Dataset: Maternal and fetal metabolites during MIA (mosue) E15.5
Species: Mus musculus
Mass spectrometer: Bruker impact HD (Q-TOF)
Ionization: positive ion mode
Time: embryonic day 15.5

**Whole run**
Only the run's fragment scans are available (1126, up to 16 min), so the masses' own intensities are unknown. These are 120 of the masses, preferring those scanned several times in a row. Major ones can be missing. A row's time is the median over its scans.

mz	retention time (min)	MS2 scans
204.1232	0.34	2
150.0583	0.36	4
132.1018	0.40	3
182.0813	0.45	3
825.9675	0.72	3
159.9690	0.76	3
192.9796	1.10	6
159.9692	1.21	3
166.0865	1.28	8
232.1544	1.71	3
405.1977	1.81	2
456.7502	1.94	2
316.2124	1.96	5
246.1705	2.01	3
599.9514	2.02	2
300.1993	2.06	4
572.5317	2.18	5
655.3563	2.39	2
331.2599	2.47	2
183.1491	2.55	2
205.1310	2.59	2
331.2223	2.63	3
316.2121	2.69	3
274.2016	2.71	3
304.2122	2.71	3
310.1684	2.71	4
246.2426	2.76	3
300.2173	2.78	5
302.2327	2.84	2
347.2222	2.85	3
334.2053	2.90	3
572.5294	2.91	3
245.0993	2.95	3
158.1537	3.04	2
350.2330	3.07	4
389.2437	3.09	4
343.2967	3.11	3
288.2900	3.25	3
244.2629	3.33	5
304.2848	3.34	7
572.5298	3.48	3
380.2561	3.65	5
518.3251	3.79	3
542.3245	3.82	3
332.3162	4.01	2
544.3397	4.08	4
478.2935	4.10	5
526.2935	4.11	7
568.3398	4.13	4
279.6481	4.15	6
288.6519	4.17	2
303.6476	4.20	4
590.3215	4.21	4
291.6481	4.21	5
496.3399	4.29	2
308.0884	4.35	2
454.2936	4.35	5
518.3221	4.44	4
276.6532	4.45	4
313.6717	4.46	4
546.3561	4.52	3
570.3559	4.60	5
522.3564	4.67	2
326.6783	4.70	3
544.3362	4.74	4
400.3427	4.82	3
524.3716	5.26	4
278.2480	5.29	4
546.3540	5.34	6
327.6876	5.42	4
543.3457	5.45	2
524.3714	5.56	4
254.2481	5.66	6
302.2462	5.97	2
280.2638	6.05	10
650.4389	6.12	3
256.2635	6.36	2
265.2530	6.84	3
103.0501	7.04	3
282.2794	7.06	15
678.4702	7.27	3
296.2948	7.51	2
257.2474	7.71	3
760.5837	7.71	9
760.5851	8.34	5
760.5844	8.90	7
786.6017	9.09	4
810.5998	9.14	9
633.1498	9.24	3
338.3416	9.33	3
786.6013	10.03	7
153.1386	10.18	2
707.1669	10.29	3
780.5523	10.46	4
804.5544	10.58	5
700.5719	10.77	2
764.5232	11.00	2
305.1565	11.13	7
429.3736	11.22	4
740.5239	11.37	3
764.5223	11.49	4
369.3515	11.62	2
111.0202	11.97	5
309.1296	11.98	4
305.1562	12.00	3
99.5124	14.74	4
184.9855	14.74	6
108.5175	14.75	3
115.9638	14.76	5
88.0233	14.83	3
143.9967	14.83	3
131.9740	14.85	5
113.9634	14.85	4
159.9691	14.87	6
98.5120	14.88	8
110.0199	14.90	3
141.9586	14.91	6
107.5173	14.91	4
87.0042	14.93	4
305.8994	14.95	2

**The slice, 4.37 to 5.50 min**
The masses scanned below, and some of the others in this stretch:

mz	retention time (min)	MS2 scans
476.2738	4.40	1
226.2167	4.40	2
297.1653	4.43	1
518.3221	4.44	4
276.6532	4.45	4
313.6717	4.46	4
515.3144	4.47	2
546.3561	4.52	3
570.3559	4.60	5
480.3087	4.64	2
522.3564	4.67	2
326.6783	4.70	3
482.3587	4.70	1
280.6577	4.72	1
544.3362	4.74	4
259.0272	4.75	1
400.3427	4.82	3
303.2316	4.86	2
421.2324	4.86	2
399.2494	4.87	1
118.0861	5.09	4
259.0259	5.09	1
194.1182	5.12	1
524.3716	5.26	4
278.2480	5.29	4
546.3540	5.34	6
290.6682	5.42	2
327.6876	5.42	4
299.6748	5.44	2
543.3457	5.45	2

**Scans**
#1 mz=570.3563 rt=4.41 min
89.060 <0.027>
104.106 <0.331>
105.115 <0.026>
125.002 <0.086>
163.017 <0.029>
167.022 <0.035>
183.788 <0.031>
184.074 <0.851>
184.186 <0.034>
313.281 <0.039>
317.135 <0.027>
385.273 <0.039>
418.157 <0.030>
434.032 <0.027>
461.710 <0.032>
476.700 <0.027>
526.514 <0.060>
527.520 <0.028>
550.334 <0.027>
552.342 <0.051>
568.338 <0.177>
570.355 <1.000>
Level 3: LPC 22:5 | C30H52NO7P | [M+H]+.

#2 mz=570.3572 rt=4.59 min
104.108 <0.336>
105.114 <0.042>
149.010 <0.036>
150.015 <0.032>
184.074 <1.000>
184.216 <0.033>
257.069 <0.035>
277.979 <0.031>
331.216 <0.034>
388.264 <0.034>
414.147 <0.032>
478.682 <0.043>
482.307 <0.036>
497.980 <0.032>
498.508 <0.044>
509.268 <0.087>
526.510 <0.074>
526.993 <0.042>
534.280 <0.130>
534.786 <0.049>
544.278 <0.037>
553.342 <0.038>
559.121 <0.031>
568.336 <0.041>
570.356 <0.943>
lysophosphatidylcholine; LPC 22:5; C30H52NO7P; [M+H]+.

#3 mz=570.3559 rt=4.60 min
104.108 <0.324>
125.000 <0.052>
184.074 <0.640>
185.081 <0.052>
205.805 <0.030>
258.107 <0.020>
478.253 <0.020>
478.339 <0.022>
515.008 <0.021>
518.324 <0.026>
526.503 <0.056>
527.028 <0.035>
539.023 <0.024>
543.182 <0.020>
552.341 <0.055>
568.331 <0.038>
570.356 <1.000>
Level 3: LPC 22:5 | C30H52NO7P | [M+H]+. The chain is known only by its carbons and double bonds.

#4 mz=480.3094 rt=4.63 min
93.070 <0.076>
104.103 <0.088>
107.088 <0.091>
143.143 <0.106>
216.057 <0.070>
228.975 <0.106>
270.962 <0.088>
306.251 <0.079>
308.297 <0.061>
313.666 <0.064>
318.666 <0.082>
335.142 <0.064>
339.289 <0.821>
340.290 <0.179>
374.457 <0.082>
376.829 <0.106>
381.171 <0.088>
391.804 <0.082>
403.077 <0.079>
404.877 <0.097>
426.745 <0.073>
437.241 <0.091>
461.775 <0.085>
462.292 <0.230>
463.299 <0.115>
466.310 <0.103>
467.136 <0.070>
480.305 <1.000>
Precursor loses C2H8NO4P to 339.289. The ion is C23H47NO7P+.

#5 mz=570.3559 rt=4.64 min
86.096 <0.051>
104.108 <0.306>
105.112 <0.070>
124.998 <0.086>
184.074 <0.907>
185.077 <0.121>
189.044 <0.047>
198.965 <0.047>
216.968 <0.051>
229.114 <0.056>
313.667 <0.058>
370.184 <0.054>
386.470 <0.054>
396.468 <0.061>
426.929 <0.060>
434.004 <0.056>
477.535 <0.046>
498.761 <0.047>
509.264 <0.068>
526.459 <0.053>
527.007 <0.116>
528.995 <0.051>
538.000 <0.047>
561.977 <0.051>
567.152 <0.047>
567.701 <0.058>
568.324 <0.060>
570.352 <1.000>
lysophosphatidylcholine; LPC 22:5; C30H52NO7P; [M+H]+.

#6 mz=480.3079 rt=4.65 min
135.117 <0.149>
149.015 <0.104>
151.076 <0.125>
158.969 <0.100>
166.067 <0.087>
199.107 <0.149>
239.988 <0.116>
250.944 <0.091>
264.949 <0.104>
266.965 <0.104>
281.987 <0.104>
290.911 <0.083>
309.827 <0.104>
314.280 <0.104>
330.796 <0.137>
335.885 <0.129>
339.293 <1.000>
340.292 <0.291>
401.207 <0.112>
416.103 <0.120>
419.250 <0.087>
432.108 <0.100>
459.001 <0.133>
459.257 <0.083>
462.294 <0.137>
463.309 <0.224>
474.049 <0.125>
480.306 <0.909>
Precursor loses H2O to 462.294. The ion is C23H47NO7P+.

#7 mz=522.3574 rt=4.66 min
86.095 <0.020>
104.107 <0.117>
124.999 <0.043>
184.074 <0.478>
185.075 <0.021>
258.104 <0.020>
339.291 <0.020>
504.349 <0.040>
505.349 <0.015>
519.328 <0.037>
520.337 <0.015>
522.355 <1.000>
Fragments are those of a lysophosphatidylcholine. Mass fits LPC 18:1, C26H52NO7P, as [M+H]+. Double-bond position and branching are not determined.

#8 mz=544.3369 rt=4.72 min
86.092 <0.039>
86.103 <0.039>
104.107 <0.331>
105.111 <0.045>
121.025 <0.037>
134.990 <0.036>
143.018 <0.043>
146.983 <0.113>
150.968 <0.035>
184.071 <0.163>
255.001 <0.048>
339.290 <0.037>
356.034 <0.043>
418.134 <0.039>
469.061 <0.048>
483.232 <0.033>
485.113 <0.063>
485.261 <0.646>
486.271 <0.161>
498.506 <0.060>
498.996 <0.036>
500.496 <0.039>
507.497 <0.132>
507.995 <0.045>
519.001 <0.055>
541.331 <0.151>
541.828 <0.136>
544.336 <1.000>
Comes out with scan 7, and together they fit one molecule, C26H52NO7P, as [M+H]+ there and [M+Na]+ here. Precursor loses C3H9N to 485.261. Probably LPC 18:1, C26H52NO7P, as [M+Na]+.

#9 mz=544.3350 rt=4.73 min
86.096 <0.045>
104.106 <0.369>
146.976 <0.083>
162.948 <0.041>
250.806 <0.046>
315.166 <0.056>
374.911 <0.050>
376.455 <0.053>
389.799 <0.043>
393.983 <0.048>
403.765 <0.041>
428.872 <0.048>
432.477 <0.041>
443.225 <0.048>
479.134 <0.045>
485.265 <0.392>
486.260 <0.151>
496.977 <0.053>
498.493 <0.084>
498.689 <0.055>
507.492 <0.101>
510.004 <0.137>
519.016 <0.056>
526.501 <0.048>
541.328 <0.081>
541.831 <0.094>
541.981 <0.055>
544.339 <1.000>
Appears at about the same time as scan 7, and the two masses fit one molecule, C26H52NO7P, as [M+H]+ there and [M+Na]+ here. The ion is then C26H52NNaO7P+.

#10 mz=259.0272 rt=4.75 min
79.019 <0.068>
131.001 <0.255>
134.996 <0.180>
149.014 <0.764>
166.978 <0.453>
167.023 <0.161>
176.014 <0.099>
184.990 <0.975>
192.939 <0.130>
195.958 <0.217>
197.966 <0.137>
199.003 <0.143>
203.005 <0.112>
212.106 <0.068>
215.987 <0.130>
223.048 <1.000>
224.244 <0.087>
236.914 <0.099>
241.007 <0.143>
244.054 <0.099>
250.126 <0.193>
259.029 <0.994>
Likely metal adduct ion.

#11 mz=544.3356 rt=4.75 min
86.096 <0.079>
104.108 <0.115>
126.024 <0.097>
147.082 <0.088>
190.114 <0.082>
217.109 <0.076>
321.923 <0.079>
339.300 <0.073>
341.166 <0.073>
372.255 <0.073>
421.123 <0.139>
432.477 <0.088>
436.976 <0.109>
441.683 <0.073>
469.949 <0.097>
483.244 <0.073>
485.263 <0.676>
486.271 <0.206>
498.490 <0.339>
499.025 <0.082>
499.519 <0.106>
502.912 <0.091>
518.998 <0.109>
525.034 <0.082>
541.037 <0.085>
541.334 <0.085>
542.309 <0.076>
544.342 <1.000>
Comes out with scan 7, and the two masses fit one molecule, C26H52NO7P, as [M+H]+ there and [M+Na]+ here. Going by this scan only: Precursor loses C3H9N to 485.263. Low-mass fragments fit 86.096 C5H12N+.

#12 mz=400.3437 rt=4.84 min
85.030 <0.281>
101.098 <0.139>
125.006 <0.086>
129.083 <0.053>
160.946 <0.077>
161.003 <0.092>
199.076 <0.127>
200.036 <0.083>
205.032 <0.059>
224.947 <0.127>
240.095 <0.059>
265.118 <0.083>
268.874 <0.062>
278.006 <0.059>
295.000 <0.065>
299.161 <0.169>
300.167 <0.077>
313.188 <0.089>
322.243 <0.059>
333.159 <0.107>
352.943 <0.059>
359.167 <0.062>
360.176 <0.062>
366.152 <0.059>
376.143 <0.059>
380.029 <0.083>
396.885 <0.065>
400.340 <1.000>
Ion formula probably C23H46NO4+. This scan alone may not settle the call.

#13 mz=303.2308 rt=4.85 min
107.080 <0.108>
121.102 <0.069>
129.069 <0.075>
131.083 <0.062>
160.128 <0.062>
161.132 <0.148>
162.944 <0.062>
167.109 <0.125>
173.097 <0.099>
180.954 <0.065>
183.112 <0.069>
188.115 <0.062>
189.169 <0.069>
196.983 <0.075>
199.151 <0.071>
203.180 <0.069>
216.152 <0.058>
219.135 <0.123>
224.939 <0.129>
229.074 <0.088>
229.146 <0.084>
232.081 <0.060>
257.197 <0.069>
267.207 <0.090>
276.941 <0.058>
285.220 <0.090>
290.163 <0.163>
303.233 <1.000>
Precursor loses H2O to 285.220. Ion formula probably C20H31O2+.

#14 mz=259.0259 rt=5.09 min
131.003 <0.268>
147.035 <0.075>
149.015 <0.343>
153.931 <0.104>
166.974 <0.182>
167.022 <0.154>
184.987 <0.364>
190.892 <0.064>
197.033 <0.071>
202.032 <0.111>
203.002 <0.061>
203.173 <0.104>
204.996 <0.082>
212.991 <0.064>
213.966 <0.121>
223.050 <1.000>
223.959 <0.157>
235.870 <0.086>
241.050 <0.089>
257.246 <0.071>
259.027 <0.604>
Likely metal adduct ion.

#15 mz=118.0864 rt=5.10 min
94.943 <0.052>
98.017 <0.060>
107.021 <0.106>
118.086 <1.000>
The ion is C5H12NO2+. This scan alone may not settle the call.

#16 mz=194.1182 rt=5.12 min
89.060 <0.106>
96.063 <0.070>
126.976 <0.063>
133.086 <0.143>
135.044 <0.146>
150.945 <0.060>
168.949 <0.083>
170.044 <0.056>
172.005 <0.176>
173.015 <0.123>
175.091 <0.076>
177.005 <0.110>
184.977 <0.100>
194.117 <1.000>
Precursor loses C3H9N to 135.044. Ion formula probably C11H16NO2+. This scan alone may not settle the call.

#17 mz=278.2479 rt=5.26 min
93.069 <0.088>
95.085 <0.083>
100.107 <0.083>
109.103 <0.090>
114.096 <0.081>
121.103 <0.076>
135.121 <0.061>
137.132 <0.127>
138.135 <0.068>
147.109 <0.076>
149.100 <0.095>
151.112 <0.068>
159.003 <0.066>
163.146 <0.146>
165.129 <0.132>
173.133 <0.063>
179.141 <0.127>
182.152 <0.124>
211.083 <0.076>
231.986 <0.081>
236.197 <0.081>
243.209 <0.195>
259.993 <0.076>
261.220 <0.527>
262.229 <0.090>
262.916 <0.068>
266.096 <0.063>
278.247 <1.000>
Precursor loses NH3 to 261.220. Ion formula probably C18H32NO+.

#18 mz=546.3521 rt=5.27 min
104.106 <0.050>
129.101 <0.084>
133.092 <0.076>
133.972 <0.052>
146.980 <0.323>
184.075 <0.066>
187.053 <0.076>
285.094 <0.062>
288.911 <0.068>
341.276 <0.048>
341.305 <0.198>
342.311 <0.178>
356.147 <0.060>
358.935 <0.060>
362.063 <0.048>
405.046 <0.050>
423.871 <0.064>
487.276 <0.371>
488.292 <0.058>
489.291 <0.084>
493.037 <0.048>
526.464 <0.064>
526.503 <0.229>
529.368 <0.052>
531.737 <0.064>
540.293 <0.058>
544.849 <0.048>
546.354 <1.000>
Precursor loses C3H9N to 487.276. Probably LPC 18:0 or its isomer PC O-18:0, C26H54NO7P, as [M+Na]+.

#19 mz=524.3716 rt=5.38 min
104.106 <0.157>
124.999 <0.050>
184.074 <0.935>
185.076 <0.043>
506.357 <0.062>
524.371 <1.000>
Elutes with scan 18, and together they fit one molecule, C26H54NO7P, as [M+Na]+ there and [M+H]+ here. [M+H]+ of LPC 18:0, C26H54NO7P (rule-based lipid annotation).

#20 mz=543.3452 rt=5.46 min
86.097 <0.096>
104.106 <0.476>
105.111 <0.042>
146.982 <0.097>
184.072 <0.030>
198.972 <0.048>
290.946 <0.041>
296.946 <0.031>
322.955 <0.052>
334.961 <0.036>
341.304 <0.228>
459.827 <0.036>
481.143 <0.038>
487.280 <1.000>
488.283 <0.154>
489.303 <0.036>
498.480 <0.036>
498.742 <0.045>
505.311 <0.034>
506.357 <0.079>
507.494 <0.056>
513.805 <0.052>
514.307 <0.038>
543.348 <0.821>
Precursor loses C4H8 to 487.280. Low-mass fragments fit 104.106 C5H14NO+.

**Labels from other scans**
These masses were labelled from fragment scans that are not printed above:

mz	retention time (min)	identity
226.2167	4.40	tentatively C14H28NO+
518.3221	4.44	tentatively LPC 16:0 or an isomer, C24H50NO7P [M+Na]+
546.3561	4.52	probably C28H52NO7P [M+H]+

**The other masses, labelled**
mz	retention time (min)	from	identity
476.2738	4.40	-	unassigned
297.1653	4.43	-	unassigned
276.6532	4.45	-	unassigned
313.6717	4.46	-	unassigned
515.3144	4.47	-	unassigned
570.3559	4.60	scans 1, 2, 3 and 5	LPC 22:5, C30H52NO7P [M+H]+
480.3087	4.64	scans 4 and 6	probably C23H47NO7P+
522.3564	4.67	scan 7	LPC 18:1, C26H52NO7P [M+H]+
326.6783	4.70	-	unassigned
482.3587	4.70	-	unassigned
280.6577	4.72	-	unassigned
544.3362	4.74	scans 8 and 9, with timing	probably [M+Na]+ of the molecule that gives 522.3564 (LPC 18:1)
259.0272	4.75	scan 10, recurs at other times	probably a metal adduct ion (perhaps background, or a peak's tail)
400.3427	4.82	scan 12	tentatively C23H46NO4+
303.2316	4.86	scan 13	tentatively C20H31O2+
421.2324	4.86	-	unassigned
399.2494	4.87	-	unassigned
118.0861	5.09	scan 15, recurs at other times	probably C5H12NO2+ (perhaps background, or a peak's tail)
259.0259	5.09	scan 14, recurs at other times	probably a metal adduct ion (perhaps background, or a peak's tail)
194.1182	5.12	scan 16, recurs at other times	tentatively C11H16NO2+ (perhaps background, or a peak's tail)
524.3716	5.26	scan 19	LPC 18:0, C26H54NO7P [M+H]+
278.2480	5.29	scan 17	tentatively C18H32NO+
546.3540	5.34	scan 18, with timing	probably [M+Na]+ of the molecule that gives 524.3716 (LPC 18:0)
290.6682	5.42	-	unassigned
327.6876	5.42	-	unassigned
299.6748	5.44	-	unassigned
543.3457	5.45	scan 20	unassigned

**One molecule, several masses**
- At 4.67 min, 2 masses probably come from one molecule, LPC 18:1 (C26H52NO7P): 522.3564 [M+H]+ and 544.3362 [M+Na]+.
- At 5.26 min, 2 masses probably come from one molecule, LPC 18:0 (C26H54NO7P): 524.3716 [M+H]+ and 546.3540 [M+Na]+.